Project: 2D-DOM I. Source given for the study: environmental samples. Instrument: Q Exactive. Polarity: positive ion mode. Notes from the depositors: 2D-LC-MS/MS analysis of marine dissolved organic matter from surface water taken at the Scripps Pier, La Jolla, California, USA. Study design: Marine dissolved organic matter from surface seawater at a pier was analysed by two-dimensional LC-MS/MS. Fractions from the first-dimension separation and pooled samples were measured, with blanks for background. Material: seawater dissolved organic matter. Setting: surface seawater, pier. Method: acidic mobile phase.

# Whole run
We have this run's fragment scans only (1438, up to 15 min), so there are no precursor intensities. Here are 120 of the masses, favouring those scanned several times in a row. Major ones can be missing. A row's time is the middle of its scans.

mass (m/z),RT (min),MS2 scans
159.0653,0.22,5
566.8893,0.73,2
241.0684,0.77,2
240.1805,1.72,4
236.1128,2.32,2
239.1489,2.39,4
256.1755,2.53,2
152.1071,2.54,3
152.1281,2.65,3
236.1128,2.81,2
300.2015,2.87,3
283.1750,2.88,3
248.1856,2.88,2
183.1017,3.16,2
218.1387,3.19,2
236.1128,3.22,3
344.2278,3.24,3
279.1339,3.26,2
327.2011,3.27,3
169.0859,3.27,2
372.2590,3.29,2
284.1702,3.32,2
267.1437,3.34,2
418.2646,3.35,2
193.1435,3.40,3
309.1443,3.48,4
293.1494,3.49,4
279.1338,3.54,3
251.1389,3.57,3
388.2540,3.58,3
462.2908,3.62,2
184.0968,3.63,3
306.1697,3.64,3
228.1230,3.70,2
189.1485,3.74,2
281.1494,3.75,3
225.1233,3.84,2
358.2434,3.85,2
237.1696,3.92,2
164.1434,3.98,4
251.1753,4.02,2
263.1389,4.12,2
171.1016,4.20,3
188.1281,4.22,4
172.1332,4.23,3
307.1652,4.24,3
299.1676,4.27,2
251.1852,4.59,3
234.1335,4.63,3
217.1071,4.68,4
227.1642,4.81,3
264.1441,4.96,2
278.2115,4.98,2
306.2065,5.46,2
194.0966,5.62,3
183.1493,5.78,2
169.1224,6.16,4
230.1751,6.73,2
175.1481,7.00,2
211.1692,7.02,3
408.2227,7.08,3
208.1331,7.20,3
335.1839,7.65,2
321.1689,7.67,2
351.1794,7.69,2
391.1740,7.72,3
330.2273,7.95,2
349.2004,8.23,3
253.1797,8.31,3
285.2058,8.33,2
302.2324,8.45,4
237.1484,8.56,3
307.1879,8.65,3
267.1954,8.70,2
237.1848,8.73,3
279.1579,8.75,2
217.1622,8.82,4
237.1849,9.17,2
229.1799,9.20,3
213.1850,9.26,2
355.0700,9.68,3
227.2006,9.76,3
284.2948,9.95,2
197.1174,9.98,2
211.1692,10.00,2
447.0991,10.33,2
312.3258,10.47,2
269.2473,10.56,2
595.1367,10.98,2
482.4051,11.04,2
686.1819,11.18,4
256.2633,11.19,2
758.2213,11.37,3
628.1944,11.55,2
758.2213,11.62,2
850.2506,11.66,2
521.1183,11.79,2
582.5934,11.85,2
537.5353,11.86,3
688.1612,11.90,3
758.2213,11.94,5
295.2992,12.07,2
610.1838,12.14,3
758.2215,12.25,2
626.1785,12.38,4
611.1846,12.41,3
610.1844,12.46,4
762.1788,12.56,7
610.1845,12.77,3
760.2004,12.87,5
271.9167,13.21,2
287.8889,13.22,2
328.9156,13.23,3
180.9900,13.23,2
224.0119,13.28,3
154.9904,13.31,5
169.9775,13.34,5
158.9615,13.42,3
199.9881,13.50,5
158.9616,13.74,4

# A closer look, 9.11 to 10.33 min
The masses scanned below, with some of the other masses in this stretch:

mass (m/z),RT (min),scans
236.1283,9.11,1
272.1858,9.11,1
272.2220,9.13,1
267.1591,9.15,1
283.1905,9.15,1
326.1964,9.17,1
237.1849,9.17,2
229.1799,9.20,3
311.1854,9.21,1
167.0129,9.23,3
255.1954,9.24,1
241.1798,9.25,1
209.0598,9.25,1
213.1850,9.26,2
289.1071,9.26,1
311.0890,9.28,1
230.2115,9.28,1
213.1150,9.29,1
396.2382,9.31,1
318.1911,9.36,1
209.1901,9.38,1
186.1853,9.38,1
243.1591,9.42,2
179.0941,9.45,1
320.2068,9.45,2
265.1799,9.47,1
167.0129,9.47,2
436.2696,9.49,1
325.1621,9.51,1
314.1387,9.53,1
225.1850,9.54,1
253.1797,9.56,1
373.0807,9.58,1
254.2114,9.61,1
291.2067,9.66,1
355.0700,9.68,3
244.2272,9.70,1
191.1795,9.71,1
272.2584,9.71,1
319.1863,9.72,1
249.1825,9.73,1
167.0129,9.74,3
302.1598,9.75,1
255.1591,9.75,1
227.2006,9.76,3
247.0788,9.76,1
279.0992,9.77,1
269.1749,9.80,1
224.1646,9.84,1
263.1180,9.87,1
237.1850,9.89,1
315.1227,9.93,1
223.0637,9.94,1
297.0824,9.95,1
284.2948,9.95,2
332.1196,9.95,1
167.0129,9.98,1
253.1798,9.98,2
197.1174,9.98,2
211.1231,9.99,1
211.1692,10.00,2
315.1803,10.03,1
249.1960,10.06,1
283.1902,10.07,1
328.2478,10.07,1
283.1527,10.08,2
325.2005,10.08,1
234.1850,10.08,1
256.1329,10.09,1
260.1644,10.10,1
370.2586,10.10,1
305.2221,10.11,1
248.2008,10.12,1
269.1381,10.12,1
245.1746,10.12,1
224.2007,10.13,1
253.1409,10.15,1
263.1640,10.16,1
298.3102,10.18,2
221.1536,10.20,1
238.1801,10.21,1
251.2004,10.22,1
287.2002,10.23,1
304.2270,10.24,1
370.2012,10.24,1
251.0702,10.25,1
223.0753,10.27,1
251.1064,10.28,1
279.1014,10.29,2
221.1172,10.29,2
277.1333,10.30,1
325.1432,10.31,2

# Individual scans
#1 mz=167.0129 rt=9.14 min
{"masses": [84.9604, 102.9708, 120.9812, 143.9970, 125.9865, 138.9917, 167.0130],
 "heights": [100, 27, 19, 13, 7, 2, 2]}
Reads as inorganic or metal-containing ion. Estimated probability 0.80.

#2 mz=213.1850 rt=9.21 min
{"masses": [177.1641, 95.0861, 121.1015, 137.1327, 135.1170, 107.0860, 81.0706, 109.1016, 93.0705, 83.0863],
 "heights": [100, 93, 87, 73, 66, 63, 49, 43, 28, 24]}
Neutral losses: 2 H2O to 177.1641. Fragment formulas: 177.1641 C13H21+, 137.1327 C10H17+, 95.0861 C7H11+. Likely formula C13H24O2 ([M+H]+, ion C13H25O2+). Estimated probability 0.90.

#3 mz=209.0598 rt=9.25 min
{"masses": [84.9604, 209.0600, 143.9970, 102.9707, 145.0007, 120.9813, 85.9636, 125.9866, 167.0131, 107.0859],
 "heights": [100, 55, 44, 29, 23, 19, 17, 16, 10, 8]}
Reads as calcium adduct ion (CaC8H13N2O2+). Estimated probability 0.51.

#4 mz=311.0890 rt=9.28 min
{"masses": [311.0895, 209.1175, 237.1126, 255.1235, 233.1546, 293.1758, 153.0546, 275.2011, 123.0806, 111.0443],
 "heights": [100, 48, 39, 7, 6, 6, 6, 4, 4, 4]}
By mass alone: 153.0546 C8H9O3+, 123.0806 C8H11O+, 111.0443 C6H7O2+. Tentative formulas, best first: C13H20KO6+, score 0.19.

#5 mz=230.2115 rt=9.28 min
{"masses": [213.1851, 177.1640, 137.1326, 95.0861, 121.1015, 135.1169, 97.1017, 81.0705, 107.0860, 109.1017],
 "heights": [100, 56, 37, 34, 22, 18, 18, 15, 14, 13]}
Appears at about the same time as scan 2, and together they fit one molecule, C13H24O2, as [M+H]+ there and [M+NH4]+ here. The ion is then C13H28NO2+.

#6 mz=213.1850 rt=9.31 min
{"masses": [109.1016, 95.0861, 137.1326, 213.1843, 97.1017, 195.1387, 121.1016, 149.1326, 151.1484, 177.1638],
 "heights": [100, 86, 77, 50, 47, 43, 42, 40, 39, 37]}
Neutral losses: 2 H2O to 177.1638. Likely formula C13H24O2 ([M+H]+, ion C13H25O2+). Estimated probability 0.86.

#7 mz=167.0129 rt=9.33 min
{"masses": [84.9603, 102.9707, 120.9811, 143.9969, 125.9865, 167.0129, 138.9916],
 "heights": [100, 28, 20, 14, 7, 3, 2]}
Reads as inorganic or metal-containing ion. Estimated probability 0.80.

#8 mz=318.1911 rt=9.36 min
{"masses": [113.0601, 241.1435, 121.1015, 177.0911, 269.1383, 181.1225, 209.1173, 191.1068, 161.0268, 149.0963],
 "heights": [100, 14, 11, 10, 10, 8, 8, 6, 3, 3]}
Assigned product ions: 269.1383 C14H21O5+, 241.1435 C13H21O4+, 209.1173 C12H17O3+, 181.1225 C11H17O2+, 121.1015 C9H13+, 113.0601 C6H9O2+. Likely formula C15H24O6 ([M+NH4]+, ion C15H28NO6+). Estimated probability 0.94.
Ranked candidates for C15H24O6 [M+NH4]+: 2-[2-(2-prop-2-enoyloxypropoxy)propoxy]propyl prop-2-enoate, C=CC(=O)OCC(C)OCC(C)OCC(C)OC(=O)C=C: 0.07; C=C(C)C(=O)OCCOCCCOCCOC(=O)C(=C)C: 0.04; something else: 0.89

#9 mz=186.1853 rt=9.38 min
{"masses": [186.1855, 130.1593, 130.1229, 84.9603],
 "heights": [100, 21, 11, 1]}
Assigned ions: 130.1593 C8H20N+, 130.1229 C7H16NO+. Likely formula C11H23NO ([M+H]+, ion C11H24NO+). Estimated probability 0.99.
Ranked candidates for C11H23NO [M+H]+: N,N-dibutylpropanamide, CCCCN(CCCC)C(=O)CC: 0.31; something else: 0.69

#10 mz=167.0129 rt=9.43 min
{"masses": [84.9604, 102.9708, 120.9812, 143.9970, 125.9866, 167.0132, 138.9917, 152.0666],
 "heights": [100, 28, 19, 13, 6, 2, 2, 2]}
Reads as inorganic or metal-containing ion. Estimated probability 0.80.

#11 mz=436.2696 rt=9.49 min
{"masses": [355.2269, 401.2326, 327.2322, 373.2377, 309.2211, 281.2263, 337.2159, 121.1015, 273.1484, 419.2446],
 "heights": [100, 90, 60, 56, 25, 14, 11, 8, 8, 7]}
Neutral losses: H2O + NH3 to 401.2326. Tentatively CC(C)C1=CC23CCC4C(C)(C(=O)O)CCCC4(C)C2CC1C(C(=O)O)C3C(=O)O or a related isomer (C24H34O6, [M+NH4]+). Estimated probability 0.51.
Ranked candidates for C24H34O6 [M+NH4]+: CC(C)C1=CC23CCC4C(C)(C(=O)O)CCCC4(C)C2CC1C(C(=O)O)C3C(=O)O: 0.36; CC(C)C1=CC23CCC4C(C)(C(=O)O)CCCC4(C)C2CC1C(OC=O)C3C(=O)O: 0.06; CC(C)C12C=C3C(CC4C(C)(C(=O)O)CCCC4(C)C3CC1)C(C(=O)O)C2C(=O)O: 0.04; something else: 0.54

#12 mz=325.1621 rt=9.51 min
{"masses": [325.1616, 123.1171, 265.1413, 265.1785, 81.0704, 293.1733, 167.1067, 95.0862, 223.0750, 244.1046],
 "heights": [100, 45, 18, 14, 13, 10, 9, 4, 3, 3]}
Neutral losses: C2H4O2 to 265.1413. Likely formula C15H26O6 ([M+Na]+, ion C15H26NaO6+). Estimated probability 0.89.

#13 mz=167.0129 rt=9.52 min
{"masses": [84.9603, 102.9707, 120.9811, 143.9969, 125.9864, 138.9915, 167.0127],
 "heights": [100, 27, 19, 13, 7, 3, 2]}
Reads as inorganic or metal-containing ion. Estimated probability 0.80.

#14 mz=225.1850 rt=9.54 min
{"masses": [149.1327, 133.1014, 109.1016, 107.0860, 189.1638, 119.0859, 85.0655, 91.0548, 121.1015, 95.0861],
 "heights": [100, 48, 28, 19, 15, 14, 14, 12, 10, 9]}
Likely formula C14H24O2 ([M+H]+, ion C14H25O2+). Estimated probability 0.73.

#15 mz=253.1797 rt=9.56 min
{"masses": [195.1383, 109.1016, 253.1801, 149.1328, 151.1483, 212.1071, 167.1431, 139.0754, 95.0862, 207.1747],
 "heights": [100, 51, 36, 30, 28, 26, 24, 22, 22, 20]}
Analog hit: Dihydroartemisinin | CC1CCC2C(C)C(O)OC3OC4(C)CCC1C32OO4 | [M+H-2H2O]+ | delta +4.0313 | +H4. (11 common, 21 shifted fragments) Ion formula C15H25O3+. The link is tentative.

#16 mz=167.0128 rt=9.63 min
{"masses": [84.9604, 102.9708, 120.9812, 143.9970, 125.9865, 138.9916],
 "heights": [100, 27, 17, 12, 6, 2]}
Reads as inorganic or metal-containing ion. Estimated probability 0.80.

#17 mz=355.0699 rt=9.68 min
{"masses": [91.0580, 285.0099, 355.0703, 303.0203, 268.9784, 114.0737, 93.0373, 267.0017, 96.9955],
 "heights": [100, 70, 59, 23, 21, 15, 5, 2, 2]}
Reads as siloxane background ion. A better scan would help confirm this. Estimated probability 0.93.

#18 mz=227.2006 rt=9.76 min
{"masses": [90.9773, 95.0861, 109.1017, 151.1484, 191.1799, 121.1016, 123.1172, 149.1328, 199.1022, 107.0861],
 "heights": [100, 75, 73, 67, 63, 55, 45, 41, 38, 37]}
Neutral losses: 2 H2O to 191.1799. Likely formula C14H26O2 ([M+H]+, ion C14H27O2+). Estimated probability 0.95.

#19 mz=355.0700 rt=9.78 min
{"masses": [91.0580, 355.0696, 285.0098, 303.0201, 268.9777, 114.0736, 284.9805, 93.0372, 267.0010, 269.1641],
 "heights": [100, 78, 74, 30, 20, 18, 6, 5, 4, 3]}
Reads as siloxane background ion. A better scan would help confirm this. Estimated probability 0.93.

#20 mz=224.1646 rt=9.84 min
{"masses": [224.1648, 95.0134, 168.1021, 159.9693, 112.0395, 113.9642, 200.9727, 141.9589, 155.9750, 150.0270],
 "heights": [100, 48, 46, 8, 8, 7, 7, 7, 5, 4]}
Likely formula C13H21NO2 ([M+H]+, ion C13H22NO2+). Estimated probability 0.96. Likely class: Furans.
Ranked candidates for C13H21NO2 [M+H]+: N,N-dibutylfuran-2-carboxamide, CCCCN(CCCC)C(=O)c1ccco1: 0.22; something else: 0.78

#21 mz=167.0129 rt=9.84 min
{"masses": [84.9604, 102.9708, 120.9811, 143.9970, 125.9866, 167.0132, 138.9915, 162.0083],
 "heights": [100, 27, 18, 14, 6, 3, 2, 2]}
Reads as inorganic or metal-containing ion. Estimated probability 0.80.

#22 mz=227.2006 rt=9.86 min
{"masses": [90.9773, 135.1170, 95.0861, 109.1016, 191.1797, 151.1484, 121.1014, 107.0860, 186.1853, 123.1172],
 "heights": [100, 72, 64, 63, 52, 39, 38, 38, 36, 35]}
Neutral losses: 2 H2O to 191.1797. Assigned product ions: 191.1797 C14H23+, 151.1484 C11H19+, 121.1014 C9H13+, 109.1016 C8H13+, 107.0860 C8H11+, 95.0861 C7H11+. Likely formula C14H26O2 ([M+H]+, ion C14H27O2+). Estimated probability 0.96.

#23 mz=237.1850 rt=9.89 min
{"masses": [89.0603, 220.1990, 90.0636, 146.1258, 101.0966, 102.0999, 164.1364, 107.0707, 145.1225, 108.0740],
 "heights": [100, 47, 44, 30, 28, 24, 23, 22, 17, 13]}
Likely formula C15H24O2 ([M+H]+, ion C15H25O2+). Some main peaks are unassigned, so the spectrum may be mixed.

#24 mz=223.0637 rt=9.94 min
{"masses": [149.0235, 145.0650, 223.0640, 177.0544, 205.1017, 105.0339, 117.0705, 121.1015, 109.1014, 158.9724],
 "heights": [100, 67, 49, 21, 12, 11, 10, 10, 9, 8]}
By mass alone: 117.0705 C9H9+.

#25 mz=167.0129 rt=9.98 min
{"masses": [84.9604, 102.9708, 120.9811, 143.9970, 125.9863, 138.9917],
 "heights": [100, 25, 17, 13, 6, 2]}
Reads as inorganic or metal-containing ion. Estimated probability 0.80.

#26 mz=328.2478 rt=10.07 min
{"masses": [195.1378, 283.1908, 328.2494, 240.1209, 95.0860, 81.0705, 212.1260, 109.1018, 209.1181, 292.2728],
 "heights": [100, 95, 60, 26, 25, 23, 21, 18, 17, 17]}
Fragment formulas: 283.1908 C16H27O4+, 195.1378 C12H19O2+. Ion formula C18H34NO4+; adduct and structure open. Estimated probability 0.94.

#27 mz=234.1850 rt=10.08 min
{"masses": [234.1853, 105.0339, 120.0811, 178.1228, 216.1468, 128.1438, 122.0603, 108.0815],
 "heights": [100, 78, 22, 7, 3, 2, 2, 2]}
Assigned ions: 120.0811 C8H10N+, 105.0339 C7H5O+. Likely formula C15H23NO ([M+H]+, ion C15H24NO+). Estimated probability 0.98.
Ranked candidates for C15H23NO [M+H]+: N,N-dibutylbenzamide, CCCCN(CCCC)C(=O)c1ccccc1: 0.15; N-octylbenzamide, CCCCCCCCNC(=O)c1ccccc1: 0.04; something else: 0.81

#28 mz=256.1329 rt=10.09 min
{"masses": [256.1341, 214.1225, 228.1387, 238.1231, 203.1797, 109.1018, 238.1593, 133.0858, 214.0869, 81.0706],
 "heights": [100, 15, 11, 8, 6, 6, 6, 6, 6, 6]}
Fragments: 228.1387 C15H18NO+, 214.1225 C14H16NO+. Ion formula C16H18NO2+; adduct and structure open. Estimated probability 0.97.

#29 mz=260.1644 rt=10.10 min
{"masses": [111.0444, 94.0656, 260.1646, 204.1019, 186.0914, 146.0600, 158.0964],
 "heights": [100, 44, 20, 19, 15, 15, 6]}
Fragment formulas: 204.1019 C12H14NO2+, 111.0444 C6H7O2+, 94.0656 C6H8N+. Ion formula C16H22NO2+; adduct and structure open. Estimated probability 0.99.

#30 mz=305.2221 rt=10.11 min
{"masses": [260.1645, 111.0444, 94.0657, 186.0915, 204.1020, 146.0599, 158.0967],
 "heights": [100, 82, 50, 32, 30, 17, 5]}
Assigned ions: 260.1645 C16H22NO2+, 204.1020 C12H14NO2+, 158.0967 C11H12N+, 146.0599 C9H8NO+, 111.0444 C6H7O2+, 94.0657 C6H8N+. Ion formula probably C18H29N2O2+. Estimated probability 0.87.

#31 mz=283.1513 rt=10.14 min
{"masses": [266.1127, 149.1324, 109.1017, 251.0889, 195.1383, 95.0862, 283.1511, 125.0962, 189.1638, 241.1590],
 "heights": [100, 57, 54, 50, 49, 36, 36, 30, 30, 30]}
Ion formula probably C13H24NaO5+. Another ion of the same compound would help confirm this. Estimated probability 0.84.

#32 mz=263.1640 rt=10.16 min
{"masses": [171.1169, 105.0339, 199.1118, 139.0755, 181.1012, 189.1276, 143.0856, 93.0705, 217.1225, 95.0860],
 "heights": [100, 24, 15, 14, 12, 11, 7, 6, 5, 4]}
Ion formula C16H23O3+; adduct and structure open. Estimated probability 1.00.

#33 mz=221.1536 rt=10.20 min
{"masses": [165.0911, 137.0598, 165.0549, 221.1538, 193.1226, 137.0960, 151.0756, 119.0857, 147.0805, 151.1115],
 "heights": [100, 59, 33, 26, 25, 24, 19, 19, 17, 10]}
Neutral losses: C2H4 to 193.1226, C4H8 to 165.0911. [M+H]+ of C14H20O2; best candidate, uncertain: 2,6-Di-tert-butyl-1,4-benzoquinone, CC(C)(C)C1=CC(=O)C=C(C(C)(C)C)C1=O. Estimated probability 0.61.
Ranked candidates for C14H20O2 [M+H]+: 2,6-Di-tert-butyl-1,4-benzoquinone, CC(C)(C)C1=CC(=O)C=C(C(C)(C)C)C1=O: 0.61; CC(C)(C)C1=CC(=O)C(C(C)(C)C)=CC1=O: 0.07; 2,2,5,7,8-Pentamethyl-6-chromanol, Cc1c(C)c2c(c(C)c1O)CCC(C)(C)O2: 0.06; 2,6-di(butan-2-yl)cyclohexa-2,5-diene-1,4-dione, CCC(C)C1=CC(=O)C=C(C(C)CC)C1=O: 0.04; something else: 0.22

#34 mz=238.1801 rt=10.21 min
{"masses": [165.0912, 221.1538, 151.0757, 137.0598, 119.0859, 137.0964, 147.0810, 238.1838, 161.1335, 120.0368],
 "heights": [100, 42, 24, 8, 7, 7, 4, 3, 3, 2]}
Appears at about the same time as scan 33, and together they fit one molecule, C14H20O2, as [M+H]+ there and [M+NH4]+ here. The ion is then C14H24NO2+.

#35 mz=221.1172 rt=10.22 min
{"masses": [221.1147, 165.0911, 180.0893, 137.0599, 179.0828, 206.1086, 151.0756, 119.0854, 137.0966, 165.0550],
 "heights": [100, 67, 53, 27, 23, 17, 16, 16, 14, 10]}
Neutral losses: C4H8 to 165.0550. By mass alone: 137.0966 C9H13O+, 119.0854 C9H11+.

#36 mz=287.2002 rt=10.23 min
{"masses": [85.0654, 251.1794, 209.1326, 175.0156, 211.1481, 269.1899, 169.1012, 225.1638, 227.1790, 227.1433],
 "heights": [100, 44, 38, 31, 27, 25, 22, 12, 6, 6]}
Ion formula C19H27O2+; adduct and structure open. Estimated probability 0.99.

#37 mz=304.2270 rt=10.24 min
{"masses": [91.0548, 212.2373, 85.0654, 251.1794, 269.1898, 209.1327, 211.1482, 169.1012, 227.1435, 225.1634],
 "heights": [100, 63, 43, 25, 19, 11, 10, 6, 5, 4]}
Ion formula C19H30NO2+; adduct and structure open. Estimated probability 0.99.

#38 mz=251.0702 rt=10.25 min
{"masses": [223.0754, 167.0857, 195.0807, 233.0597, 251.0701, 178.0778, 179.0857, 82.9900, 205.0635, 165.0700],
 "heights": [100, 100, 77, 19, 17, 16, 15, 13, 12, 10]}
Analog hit: 2',5'-dihydroxychalcone | O=C(C=Cc1ccccc1)c1cc(O)ccc1O | [M+H-H2O]+ | delta +27.9949 | +CO. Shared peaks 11, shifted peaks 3. Ion formula C16H11O3+. Treat the relationship as a lead only.

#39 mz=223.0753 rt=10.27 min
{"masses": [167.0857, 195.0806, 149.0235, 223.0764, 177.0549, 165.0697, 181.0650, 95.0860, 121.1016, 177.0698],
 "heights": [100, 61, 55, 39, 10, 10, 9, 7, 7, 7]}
Ion formula C15H11O2+; adduct and structure open. Estimated probability 1.00.
Ranked candidates for C15H10O2 [M+H]+: benzalcoumaranone, O=C1Oc2ccccc2C1=Cc1ccccc1: 0.25; 3-(phenylmethylene)-1-isobenzofuranone, O=C1OC(=Cc2ccccc2)c2ccccc21: 0.07; 3-Phenylcoumarin, O=c1oc2ccccc2cc1-c1ccccc1: 0.06; 4-phenylisochromen-1-one, O=c1occ(-c2ccccc2)c2ccccc12: 0.03; something else: 0.59

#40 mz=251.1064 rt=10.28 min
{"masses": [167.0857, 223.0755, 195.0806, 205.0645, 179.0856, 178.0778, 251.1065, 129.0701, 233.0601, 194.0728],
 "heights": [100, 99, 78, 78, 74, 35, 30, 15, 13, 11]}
Assigned product ions: 223.0755 C15H11O2+, 195.0806 C14H11O+, 167.0857 C13H11+. Ion formula C17H15O2+; adduct and structure open. Estimated probability 1.00.

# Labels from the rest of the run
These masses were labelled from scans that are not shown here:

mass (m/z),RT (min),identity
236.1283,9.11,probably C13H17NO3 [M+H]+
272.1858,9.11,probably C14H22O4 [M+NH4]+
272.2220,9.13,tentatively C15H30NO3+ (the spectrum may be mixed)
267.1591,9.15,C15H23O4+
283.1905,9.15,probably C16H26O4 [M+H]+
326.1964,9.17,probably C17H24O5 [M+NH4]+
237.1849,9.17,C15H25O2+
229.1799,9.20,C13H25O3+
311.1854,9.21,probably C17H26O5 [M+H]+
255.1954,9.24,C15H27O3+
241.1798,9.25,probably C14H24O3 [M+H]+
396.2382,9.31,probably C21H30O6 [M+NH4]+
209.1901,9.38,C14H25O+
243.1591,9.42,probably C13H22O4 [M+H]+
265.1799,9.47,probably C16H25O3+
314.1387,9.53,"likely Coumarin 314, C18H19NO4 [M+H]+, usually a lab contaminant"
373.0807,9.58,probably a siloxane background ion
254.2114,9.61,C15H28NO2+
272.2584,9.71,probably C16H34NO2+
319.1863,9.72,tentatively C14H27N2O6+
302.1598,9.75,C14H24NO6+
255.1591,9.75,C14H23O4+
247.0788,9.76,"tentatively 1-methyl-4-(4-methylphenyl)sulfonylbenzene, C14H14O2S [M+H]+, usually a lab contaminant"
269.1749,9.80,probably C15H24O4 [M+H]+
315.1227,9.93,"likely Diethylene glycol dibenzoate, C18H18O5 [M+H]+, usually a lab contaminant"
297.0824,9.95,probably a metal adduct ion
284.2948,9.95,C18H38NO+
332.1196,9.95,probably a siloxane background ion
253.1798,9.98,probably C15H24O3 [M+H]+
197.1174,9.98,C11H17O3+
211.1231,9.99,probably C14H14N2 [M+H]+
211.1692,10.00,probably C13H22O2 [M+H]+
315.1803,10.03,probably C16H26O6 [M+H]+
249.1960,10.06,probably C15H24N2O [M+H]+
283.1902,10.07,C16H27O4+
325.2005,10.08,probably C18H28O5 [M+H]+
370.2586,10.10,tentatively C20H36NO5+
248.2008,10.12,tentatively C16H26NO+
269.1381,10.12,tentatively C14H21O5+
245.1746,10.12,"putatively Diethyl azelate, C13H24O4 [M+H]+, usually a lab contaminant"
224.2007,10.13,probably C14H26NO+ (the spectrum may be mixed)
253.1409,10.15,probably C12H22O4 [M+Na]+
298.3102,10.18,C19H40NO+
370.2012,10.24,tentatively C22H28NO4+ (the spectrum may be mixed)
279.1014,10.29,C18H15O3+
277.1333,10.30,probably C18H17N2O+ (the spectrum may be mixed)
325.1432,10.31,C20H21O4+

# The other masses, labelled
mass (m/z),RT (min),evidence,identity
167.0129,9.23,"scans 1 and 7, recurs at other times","probably an inorganic or metal-containing ion (perhaps background, or a peak's tail)"
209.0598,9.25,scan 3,probably a calcium adduct ion
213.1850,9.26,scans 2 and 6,probably C13H24O2 [M+H]+
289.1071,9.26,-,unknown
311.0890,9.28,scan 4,unknown
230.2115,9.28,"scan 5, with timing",probably [M+NH4]+ of the molecule that gives 213.1850 (C13H24O2)
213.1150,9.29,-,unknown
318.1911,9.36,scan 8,probably C15H24O6 [M+NH4]+
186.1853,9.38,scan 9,probably C11H23NO [M+H]+
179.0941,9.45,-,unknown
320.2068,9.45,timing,probably [M+NH4]+ of the molecule that gives 325.1621 (C15H26O6)
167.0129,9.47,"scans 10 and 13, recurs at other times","probably an inorganic or metal-containing ion (perhaps background, or a peak's tail)"
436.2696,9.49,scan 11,"tentatively CC(C)C1=CC23CCC4C(C)(C(=O)O)CCCC4(C)C2CC1C(C(=O)O)C3C(=O)O or an isomer, C24H34O6 [M+NH4]+"
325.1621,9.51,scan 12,probably C15H26O6 [M+Na]+
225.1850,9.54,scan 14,probably C14H24O2 [M+H]+
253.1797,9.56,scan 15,C15H25O3+
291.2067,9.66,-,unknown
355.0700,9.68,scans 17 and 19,probably a siloxane background ion
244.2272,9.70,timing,probably [M+NH4]+ of the molecule that gives 227.2006 (C14H26O2)
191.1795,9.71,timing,probably [M+H-2H2O]+ of the molecule that gives 227.2006 (C14H26O2)
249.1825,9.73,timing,probably [M+Na]+ of the molecule that gives 227.2006 (C14H26O2)
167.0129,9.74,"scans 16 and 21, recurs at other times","probably an inorganic or metal-containing ion (perhaps background, or a peak's tail)"
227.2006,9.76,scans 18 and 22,probably C14H26O2 [M+H]+
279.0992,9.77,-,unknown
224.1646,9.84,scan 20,probably C13H21NO2 [M+H]+
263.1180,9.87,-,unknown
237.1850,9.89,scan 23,probably C15H24O2 [M+H]+ (the spectrum may be mixed)
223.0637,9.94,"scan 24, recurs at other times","unknown (perhaps background, or a peak's tail)"
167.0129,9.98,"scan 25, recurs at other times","probably an inorganic or metal-containing ion (perhaps background, or a peak's tail)"
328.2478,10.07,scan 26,C18H34NO4+
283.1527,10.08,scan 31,tentatively C13H24NaO5+
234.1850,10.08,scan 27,probably C15H23NO [M+H]+
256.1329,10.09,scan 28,C16H18NO2+
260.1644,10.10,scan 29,C16H22NO2+
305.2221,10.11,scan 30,tentatively C18H29N2O2+
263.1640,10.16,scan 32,C16H23O3+
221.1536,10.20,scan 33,"tentatively 2,6-Di-tert-butyl-1,4-benzoquinone, C14H20O2 [M+H]+, usually a lab contaminant"
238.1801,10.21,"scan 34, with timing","probably [M+NH4]+ of the molecule that gives 221.1536 (tentatively 2,6-Di-tert-butyl-1,4-benzoquinone), usually a lab contaminant"
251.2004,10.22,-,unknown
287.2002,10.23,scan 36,C19H27O2+
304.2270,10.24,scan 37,C19H30NO2+
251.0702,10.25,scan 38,C16H11O3+
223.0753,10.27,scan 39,C15H11O2+
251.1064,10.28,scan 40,C17H15O2+
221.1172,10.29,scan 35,unknown

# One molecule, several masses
- At 9.26 min, 2 masses probably come from one molecule, C13H24O2: 213.1850 [M+H]+ and 230.2115 [M+NH4]+.
- At 9.51 min, 2 masses probably come from one molecule, C15H26O6: 325.1621 [M+Na]+ and 320.2068 [M+NH4]+.
- At 9.76 min, 4 masses probably come from one molecule, C14H26O2: 227.2006 [M+H]+, 249.1825 [M+Na]+, 244.2272 [M+NH4]+ and 191.1795 [M+H-2H2O]+.
- At 10.20 min, 2 masses probably come from one molecule, tentatively 2,6-Di-tert-butyl-1,4-benzoquinone (C14H20O2), usually a lab contaminant: 221.1536 [M+H]+ and 238.1801 [M+NH4]+.